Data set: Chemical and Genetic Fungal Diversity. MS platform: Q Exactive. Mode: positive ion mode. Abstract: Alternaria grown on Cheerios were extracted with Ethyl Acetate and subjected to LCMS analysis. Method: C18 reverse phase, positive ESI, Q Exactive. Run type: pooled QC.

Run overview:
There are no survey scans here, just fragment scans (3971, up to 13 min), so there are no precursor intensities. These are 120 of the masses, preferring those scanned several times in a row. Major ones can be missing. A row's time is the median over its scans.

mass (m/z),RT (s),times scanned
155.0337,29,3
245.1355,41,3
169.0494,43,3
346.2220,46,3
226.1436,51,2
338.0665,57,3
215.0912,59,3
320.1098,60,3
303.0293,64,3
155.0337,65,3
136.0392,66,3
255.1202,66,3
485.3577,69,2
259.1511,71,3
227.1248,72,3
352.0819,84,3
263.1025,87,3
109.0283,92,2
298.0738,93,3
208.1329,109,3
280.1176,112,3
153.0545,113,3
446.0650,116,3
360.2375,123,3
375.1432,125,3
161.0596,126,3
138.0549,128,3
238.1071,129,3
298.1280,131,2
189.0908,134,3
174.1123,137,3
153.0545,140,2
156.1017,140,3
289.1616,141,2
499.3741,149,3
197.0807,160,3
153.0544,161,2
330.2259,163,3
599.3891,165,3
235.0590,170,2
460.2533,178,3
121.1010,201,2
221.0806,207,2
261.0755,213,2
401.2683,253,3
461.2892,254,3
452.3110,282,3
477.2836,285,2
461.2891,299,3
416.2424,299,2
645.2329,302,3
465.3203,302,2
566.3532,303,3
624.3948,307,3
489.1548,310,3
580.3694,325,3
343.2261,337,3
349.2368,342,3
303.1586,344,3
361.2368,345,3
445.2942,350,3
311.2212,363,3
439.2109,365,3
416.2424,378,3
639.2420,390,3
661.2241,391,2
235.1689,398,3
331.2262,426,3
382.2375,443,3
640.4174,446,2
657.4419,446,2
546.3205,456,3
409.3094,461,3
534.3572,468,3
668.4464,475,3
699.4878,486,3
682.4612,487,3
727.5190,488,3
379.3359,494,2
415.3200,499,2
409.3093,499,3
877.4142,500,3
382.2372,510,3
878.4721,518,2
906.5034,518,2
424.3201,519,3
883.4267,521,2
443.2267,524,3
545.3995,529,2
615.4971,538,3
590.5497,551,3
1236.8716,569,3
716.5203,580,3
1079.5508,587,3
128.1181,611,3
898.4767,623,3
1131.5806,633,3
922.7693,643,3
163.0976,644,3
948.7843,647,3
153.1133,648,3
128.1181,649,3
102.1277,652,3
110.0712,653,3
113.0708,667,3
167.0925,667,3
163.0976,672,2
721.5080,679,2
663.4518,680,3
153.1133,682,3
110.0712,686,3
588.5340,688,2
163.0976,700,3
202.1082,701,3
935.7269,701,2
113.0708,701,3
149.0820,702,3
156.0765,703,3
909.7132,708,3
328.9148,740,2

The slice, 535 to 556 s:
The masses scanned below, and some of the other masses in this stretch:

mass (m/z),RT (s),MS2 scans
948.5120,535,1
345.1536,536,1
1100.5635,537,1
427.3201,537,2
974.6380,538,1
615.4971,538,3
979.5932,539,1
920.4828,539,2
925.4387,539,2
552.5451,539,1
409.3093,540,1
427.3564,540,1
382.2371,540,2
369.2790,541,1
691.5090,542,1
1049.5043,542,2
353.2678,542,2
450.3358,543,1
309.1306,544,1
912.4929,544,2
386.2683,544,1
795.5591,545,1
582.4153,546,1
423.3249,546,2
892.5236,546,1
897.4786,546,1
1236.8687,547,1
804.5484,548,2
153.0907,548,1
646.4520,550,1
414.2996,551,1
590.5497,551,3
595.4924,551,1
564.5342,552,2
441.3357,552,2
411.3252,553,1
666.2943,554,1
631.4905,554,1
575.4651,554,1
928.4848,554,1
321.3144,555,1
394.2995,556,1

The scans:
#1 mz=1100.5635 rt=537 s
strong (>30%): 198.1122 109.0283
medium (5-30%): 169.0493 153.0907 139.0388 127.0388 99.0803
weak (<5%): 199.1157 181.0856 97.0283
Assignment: Small ions: 169.0493 C8H9O4+, 139.0388 C7H7O3+, 127.0388 C6H7O3+, 109.0283 C6H5O2+, 99.0803 C6H11O+.

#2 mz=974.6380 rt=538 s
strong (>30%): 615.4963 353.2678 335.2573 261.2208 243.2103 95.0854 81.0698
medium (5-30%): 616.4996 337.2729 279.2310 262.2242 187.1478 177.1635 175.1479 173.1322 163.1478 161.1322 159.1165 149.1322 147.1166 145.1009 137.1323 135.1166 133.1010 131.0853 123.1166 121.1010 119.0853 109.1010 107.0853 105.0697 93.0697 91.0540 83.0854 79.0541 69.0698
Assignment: Small ions: 173.1322 C13H17+, 163.1478 C12H19+, 161.1322 C12H17+, 159.1165 C12H15+, 149.1322 C11H17+, 147.1166 C11H15+, 145.1009 C11H13+, 137.1323 C10H17+, 135.1166 C10H15+, 133.1010 C10H13+, 131.0853 C10H11+, 123.1166 C9H15+, 121.1010 C9H13+, 119.0853 C9H11+, 109.1010 C8H13+, 107.0853 C8H11+, 105.0697 C8H9+, 95.0854 C7H11+, 93.0697 C7H9+, 91.0540 C7H7+, 83.0854 C6H11+, 81.0698 C6H9+, 79.0541 C6H7+, 69.0698 C5H9+.

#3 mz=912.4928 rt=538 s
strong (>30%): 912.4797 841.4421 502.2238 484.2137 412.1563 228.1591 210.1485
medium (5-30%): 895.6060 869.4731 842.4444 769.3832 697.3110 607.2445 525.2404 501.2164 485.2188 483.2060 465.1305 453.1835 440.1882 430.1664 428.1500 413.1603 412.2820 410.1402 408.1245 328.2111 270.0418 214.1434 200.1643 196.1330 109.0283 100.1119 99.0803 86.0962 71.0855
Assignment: Small ions: 109.0283 C6H5O2+, 100.1119 C6H14N+, 99.0803 C6H11O+, 86.0962 C5H12N+, 71.0855 C5H11+.

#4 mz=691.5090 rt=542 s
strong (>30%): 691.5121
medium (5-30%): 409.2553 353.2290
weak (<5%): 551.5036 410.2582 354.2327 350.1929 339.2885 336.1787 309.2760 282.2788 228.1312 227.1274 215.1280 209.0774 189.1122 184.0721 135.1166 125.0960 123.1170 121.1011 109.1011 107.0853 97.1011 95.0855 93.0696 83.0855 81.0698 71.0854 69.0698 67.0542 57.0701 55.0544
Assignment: Tentative formulas, best first: C36H71N2O10+, score 0.55. Under C36H71N2O10+: fragments: 551.5036 C35H67O4+, 409.2553 C18H37N2O8+, 353.2290 C15H33N2O7+, 339.2885 C21H39O3+, 282.2788 C18H36NO+, 227.1274 C12H19O4+, 209.0774 C6H13N2O6+, 189.1122 C9H17O4+, 135.1166 C10H15+, 125.0960 C8H13O+, 121.1011 C9H13+, 109.1011 C8H13+, 107.0853 C8H11+, 97.1011 C7H13+, 95.0855 C7H11+, 83.0855 C6H11+, 81.0698 C6H9+, 71.0854 C5H11+, 69.0698 C5H9+, 67.0542 C5H7+, 57.0701 C4H9+, 55.0544 C4H7+.

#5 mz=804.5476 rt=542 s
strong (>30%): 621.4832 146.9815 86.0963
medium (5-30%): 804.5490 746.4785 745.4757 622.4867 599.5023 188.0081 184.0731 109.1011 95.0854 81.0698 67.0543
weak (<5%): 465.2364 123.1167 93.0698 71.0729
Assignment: Tentatively the lipid PC 36:4 (C44H80NO8P, [M+Na]+).
Annotated peaks: 67.0543 = C5H7+ | 81.0698 = C6H9+ | 86.0963 = C5H12N+ | 95.0854 = C7H11+ | 109.1011 = C8H13+ | 146.9815 = C2H5NaO4P+ | 188.0081 = C4H8NNaO4P+ | 745.4757 = C41H71NaO8P+ | 804.5490 = C44H80NNaO8P+ (precursor)

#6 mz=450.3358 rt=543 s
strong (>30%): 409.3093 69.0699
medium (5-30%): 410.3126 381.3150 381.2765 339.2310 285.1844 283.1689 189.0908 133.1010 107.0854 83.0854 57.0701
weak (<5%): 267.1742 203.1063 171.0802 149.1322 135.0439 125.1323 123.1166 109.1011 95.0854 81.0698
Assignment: Tentative formulas, best first: C30H44NO2+, score 0.75. Under C30H44NO2+: assigned product ions: 409.3093 C28H41O2+, 381.3150 C27H41O+, 339.2310 C23H31O2+, 285.1844 C19H25O2+, 283.1689 C19H23O2+, 189.0908 C12H13O2+, 171.0802 C12H11O+, 133.1010 C10H13+, 125.1323 C9H17+, 109.1011 C8H13+, 107.0854 C8H11+, 95.0854 C7H11+, 83.0854 C6H11+, 81.0698 C6H9+, 69.0699 C5H9+, 57.0701 C4H9+.

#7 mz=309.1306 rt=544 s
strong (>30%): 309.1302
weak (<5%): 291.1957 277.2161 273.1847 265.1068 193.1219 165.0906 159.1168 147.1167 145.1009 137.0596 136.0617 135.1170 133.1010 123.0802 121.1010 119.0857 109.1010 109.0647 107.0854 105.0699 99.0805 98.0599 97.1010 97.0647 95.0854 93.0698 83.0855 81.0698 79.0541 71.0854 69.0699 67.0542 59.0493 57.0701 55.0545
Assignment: C14H22NaO6+; most likely C14H22O6 as [M+Na]+. No structure assigned.
Annotated peaks: 55.0545 = C4H7+ | 57.0701 = C4H9+ | 59.0493 = C3H7O+ | 67.0542 = C5H7+ | 69.0699 = C5H9+ | 71.0854 = C5H11+ | 79.0541 = C6H7+ | 81.0698 = C6H9+ | 83.0855 = C6H11+ | 93.0698 = C7H9+ | 95.0854 = C7H11+ | 97.0647 = C6H9O+ | 97.1010 = C7H13+ | 99.0805 = C6H11O+ | 105.0699 = C8H9+ | 107.0854 = C8H11+ | 109.0647 = C7H9O+ | 109.1010 = C8H13+ | 119.0857 = C9H11+ | 121.1010 = C9H13+ | 123.0802 = C8H11O+ | 133.1010 = C10H13+ | 135.1170 = C10H15+ | 137.0596 = C8H9O2+ | 145.1009 = C11H13+ | 147.1167 = C11H15+ | 159.1168 = C12H15+ | 165.0906 = C10H13O2+ | 193.1219 = C12H17O2+ | 309.1302 = C14H22NaO6+ (precursor)

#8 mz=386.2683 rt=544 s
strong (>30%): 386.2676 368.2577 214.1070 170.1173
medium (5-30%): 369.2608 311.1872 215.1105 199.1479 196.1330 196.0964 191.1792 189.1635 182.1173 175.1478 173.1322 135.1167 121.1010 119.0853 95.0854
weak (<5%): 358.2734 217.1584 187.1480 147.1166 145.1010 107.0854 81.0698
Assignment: C24H36NO3+; most likely C24H35NO3 as [M+H]+. No structure assigned.
Annotated peaks: 95.0854 = C7H11+ | 107.0854 = C8H11+ | 119.0853 = C9H11+ | 121.1010 = C9H13+ | 135.1167 = C10H15+ | 147.1166 = C11H15+ | 170.1173 = C9H16NO2+ | 173.1322 = C13H17+ | 175.1478 = C13H19+ | 182.1173 = C10H16NO2+ | 187.1480 = C14H19+ | 189.1635 = C14H21+ | 191.1792 = C14H23+ | 196.0964 = C10H14NO3+ | 196.1330 = C11H18NO2+ | 199.1479 = C15H19+ | 217.1584 = C15H21O+ | 358.2734 = C23H36NO2+ | 368.2577 = C24H34NO2+ | 386.2676 = C24H36NO3+ (precursor)

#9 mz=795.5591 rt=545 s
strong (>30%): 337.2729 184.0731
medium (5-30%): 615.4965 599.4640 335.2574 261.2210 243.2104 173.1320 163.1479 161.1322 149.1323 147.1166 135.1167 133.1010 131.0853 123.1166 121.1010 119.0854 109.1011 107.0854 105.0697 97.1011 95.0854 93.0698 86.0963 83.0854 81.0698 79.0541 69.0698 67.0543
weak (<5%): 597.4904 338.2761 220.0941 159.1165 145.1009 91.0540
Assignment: Best ion formula, uncertain: C42H81N2NaO8P+. Another ion of the same compound would help confirm this.
Annotated peaks: 67.0543 = C5H7+ | 69.0698 = C5H9+ | 79.0541 = C6H7+ | 81.0698 = C6H9+ | 83.0854 = C6H11+ | 86.0963 = C5H12N+ | 91.0540 = C7H7+ | 93.0698 = C7H9+ | 95.0854 = C7H11+ | 97.1011 = C7H13+ | 105.0697 = C8H9+ | 107.0854 = C8H11+ | 109.1011 = C8H13+ | 119.0854 = C9H11+ | 121.1010 = C9H13+ | 123.1166 = C9H15+ | 131.0853 = C10H11+ | 133.1010 = C10H13+ | 135.1167 = C10H15+ | 145.1009 = C11H13+ | 147.1166 = C11H15+ | 149.1323 = C11H17+ | 159.1165 = C12H15+ | 161.1322 = C12H17+ | 163.1479 = C12H19+ | 173.1320 = C13H17+ | 220.0941 = C10H15NNaO3+ | 243.2104 = C18H27+ | 261.2210 = C18H29O+

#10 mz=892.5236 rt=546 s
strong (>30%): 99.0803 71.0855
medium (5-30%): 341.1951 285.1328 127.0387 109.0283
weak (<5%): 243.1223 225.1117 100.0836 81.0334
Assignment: Best ion formula, uncertain: C44H78NO17+.
Annotated peaks: 71.0855 = C5H11+ | 81.0334 = C5H5O+ | 99.0803 = C6H11O+ | 109.0283 = C6H5O2+ | 127.0387 = C6H7O3+ | 225.1117 = C12H17O4+ | 285.1328 = C14H21O6+ | 341.1951 = C18H29O6+

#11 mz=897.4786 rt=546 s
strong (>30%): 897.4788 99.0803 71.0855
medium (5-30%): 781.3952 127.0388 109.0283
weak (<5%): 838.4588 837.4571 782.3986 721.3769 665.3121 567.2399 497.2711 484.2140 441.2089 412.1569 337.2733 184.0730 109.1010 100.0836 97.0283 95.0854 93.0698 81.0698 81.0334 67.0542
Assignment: C44H74NaO17+; most likely C44H74O17 as [M+Na]+. No structure assigned.
Annotated peaks: 67.0542 = C5H7+ | 71.0855 = C5H11+ | 81.0334 = C5H5O+ | 81.0698 = C6H9+ | 95.0854 = C7H11+ | 97.0283 = C5H5O2+ | 99.0803 = C6H11O+ | 109.0283 = C6H5O2+ | 109.1010 = C8H13+ | 127.0388 = C6H7O3+ | 441.2089 = C20H34NaO9+ | 497.2711 = C24H42NaO9+ | 665.3121 = C32H50NaO13+ | 721.3769 = C36H58NaO13+ | 781.3952 = C38H62NaO15+ | 837.4571 = C42H70NaO15+ | 897.4788 = C44H74NaO17+ (precursor)

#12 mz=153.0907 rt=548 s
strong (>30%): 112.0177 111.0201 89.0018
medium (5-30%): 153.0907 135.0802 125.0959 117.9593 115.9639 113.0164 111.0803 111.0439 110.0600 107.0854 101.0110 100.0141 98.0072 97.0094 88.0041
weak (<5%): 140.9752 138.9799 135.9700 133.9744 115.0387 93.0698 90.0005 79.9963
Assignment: Ion formula C9H13O2+; adduct and structure open. This scan alone may not settle the call. Some main peaks are unassigned, so the spectrum may be mixed.

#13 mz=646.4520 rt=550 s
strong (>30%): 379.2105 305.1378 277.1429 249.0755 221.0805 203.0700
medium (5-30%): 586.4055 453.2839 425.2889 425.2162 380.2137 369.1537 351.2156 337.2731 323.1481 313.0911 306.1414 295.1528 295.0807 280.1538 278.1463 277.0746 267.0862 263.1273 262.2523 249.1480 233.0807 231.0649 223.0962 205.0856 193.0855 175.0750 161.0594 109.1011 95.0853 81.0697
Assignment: Best ion formula, uncertain: C34H64NO10+. Another ion of the same compound would help confirm this.
Annotated peaks: 81.0697 = C6H9+ | 95.0853 = C7H11+ | 109.1011 = C8H13+ | 161.0594 = C10H9O2+ | 175.0750 = C11H11O2+ | 193.0855 = C11H13O3+ | 203.0700 = C12H11O3+ | 205.0856 = C12H13O3+ | 221.0805 = C12H13O4+ | 223.0962 = C12H15O4+ | 231.0649 = C13H11O4+ | 233.0807 = C13H13O4+ | 249.0755 = C13H13O5+ | 249.1480 = C15H21O3+ | 262.2523 = C18H32N+ | 263.1273 = C15H19O4+ | 267.0862 = C13H15O6+ | 277.1429 = C16H21O4+ | 280.1538 = C15H22NO4+ | 295.0807 = C14H15O7+ | 295.1528 = C16H23O5+ | 305.1378 = C17H21O5+ | 313.0911 = C14H17O8+ | 323.1481 = C17H23O6+ | 337.2731 = C21H37O3+ | 351.2156 = C20H31O5+ | 425.2889 = C24H41O6+

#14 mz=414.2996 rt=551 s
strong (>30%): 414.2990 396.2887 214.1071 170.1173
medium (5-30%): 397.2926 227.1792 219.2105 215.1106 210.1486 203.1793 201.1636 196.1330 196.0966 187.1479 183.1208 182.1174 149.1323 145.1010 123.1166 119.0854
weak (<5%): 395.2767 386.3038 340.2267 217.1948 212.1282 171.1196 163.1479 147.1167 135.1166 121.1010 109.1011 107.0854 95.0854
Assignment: C26H40NO3+; most likely C26H39NO3 as [M+H]+. No structure assigned.

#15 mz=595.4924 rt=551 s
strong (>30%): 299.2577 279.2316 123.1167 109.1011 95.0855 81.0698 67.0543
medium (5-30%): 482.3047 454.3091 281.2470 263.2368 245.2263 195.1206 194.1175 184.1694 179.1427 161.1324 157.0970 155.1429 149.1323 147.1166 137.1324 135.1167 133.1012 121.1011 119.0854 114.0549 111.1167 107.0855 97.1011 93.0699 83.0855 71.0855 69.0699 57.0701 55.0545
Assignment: C36H67O6+; most likely C36H66O6 as [M+H]+. No structure assigned.
Annotated peaks: 55.0545 = C4H7+ | 57.0701 = C4H9+ | 67.0543 = C5H7+ | 69.0699 = C5H9+ | 71.0855 = C5H11+ | 81.0698 = C6H9+ | 83.0855 = C6H11+ | 93.0699 = C7H9+ | 95.0855 = C7H11+ | 97.1011 = C7H13+ | 107.0855 = C8H11+ | 109.1011 = C8H13+ | 111.1167 = C8H15+ | 119.0854 = C9H11+ | 121.1011 = C9H13+ | 123.1167 = C9H15+ | 133.1012 = C10H13+ | 135.1167 = C10H15+ | 137.1324 = C10H17+ | 147.1166 = C11H15+ | 149.1323 = C11H17+ | 155.1429 = C10H19O+ | 161.1324 = C12H17+ | 179.1427 = C12H19O+ | 245.2263 = C18H29+ | 263.2368 = C18H31O+ | 279.2316 = C18H31O2+ | 281.2470 = C18H33O2+ | 299.2577 = C18H35O3+

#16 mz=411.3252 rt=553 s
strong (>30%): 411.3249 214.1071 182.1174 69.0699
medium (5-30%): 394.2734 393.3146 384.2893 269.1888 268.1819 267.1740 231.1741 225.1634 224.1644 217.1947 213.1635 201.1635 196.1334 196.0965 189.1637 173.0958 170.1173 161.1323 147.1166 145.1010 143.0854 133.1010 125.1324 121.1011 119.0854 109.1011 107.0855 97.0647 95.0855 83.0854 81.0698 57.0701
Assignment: Ion formula C28H43O2+; adduct and structure open. This scan alone may not settle the call.

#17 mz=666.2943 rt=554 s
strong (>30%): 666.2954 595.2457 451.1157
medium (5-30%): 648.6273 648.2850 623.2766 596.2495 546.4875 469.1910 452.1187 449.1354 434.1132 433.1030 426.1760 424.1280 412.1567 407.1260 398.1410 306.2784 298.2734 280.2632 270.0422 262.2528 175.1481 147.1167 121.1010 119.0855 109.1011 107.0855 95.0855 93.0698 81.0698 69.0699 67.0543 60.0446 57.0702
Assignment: Small ions: 147.1167 C11H15+, 121.1010 C9H13+, 119.0855 C9H11+, 109.1011 C8H13+, 107.0855 C8H11+, 95.0855 C7H11+, 93.0698 C7H9+, 81.0698 C6H9+, 69.0699 C5H9+, 67.0543 C5H7+, 60.0446 C2H6NO+, 57.0702 C4H9+.

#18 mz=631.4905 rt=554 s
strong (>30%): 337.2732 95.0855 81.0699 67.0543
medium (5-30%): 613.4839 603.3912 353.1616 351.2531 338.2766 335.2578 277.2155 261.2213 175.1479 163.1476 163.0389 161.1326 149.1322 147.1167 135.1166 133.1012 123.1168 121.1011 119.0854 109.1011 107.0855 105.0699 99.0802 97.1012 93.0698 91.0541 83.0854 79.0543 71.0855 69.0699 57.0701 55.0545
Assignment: Best ion formula, uncertain: C39H67O6+.
Annotated peaks: 55.0545 = C4H7+ | 57.0701 = C4H9+ | 67.0543 = C5H7+ | 69.0699 = C5H9+ | 71.0855 = C5H11+ | 79.0543 = C6H7+ | 81.0699 = C6H9+ | 83.0854 = C6H11+ | 91.0541 = C7H7+ | 93.0698 = C7H9+ | 95.0855 = C7H11+ | 97.1012 = C7H13+ | 99.0802 = C6H11O+ | 105.0699 = C8H9+ | 107.0855 = C8H11+ | 109.1011 = C8H13+ | 119.0854 = C9H11+ | 121.1011 = C9H13+ | 123.1168 = C9H15+ | 133.1012 = C10H13+ | 135.1166 = C10H15+ | 147.1167 = C11H15+ | 149.1322 = C11H17+ | 161.1326 = C12H17+ | 163.0389 = C9H7O3+ | 163.1476 = C12H19+ | 175.1479 = C13H19+ | 261.2213 = C18H29O+ | 277.2155 = C18H29O2+ | 335.2578 = C21H35O3+ | 337.2732 = C21H37O3+ | 351.2531 = C21H35O4+ | 613.4839 = C39H65O5+

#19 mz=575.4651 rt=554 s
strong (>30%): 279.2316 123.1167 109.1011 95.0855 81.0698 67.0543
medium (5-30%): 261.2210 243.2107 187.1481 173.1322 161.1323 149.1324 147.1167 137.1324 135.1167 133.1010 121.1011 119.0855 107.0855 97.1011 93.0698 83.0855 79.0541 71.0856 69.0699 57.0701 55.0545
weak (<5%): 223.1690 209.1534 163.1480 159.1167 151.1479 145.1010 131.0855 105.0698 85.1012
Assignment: Best ion formula, uncertain: C36H63O5+.
Annotated peaks: 55.0545 = C4H7+ | 57.0701 = C4H9+ | 67.0543 = C5H7+ | 69.0699 = C5H9+ | 71.0856 = C5H11+ | 79.0541 = C6H7+ | 81.0698 = C6H9+ | 83.0855 = C6H11+ | 85.1012 = C6H13+ | 93.0698 = C7H9+ | 95.0855 = C7H11+ | 97.1011 = C7H13+ | 105.0698 = C8H9+ | 107.0855 = C8H11+ | 109.1011 = C8H13+ | 119.0855 = C9H11+ | 121.1011 = C9H13+ | 123.1167 = C9H15+ | 131.0855 = C10H11+ | 133.1010 = C10H13+ | 135.1167 = C10H15+ | 137.1324 = C10H17+ | 145.1010 = C11H13+ | 147.1167 = C11H15+ | 149.1324 = C11H17+ | 151.1479 = C11H19+ | 159.1167 = C12H15+ | 161.1323 = C12H17+ | 163.1480 = C12H19+ | 173.1322 = C13H17+ | 187.1481 = C14H19+ | 209.1534 = C13H21O2+ | 223.1690 = C14H23O2+ | 243.2107 = C18H27+ | 261.2210 = C18H29O+ | 279.2316 = C18H31O2+

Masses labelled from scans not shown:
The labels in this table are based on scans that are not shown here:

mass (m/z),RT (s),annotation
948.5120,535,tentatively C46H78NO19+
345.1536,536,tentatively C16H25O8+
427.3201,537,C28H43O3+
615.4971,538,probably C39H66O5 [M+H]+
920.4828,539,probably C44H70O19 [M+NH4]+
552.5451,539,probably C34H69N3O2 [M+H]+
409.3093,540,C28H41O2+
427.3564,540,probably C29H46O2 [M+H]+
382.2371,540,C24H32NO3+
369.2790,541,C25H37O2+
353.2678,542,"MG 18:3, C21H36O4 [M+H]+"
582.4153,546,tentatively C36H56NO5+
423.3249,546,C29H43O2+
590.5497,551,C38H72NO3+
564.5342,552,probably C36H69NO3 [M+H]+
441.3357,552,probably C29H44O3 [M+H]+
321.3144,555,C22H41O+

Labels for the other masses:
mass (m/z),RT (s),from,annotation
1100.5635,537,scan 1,no label
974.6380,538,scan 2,no label
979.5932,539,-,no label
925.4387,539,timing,probably [M+Na]+ of the molecule that gives 920.4828 (C44H70O19)
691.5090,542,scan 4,no label
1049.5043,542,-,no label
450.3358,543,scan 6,no label
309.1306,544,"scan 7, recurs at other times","probably C14H22O6 [M+Na]+ (perhaps background, or a peak's tail)"
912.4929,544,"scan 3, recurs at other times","no label (perhaps background, or a peak's tail)"
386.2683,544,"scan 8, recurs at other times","probably C24H35NO3 [M+H]+ (perhaps background, or a peak's tail)"
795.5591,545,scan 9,tentatively C42H81N2NaO8P+
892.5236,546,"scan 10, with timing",probably [M+NH4]+ of the molecule that gives 897.4786 (C44H74O17)
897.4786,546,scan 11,probably C44H74O17 [M+Na]+
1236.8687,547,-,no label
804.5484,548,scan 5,"tentatively PC 36:4, C44H80NO8P [M+Na]+"
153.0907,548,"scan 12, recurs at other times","probably C9H13O2+ (the spectrum may be mixed) (perhaps background, or a peak's tail)"
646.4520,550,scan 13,tentatively C34H64NO10+
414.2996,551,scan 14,probably C26H39NO3 [M+H]+
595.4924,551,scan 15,probably C36H66O6 [M+H]+
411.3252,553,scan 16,probably C28H43O2+
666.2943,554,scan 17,no label
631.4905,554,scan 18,tentatively C39H67O6+
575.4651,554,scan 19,tentatively C36H63O5+
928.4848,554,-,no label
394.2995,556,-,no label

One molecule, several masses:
- At 539 s, 2 masses probably come from one molecule, C44H70O19: 920.4828 [M+NH4]+ and 925.4387 [M+Na]+.
- At 546 s, 2 masses probably come from one molecule, C44H74O17: 897.4786 [M+Na]+ and 892.5236 [M+NH4]+.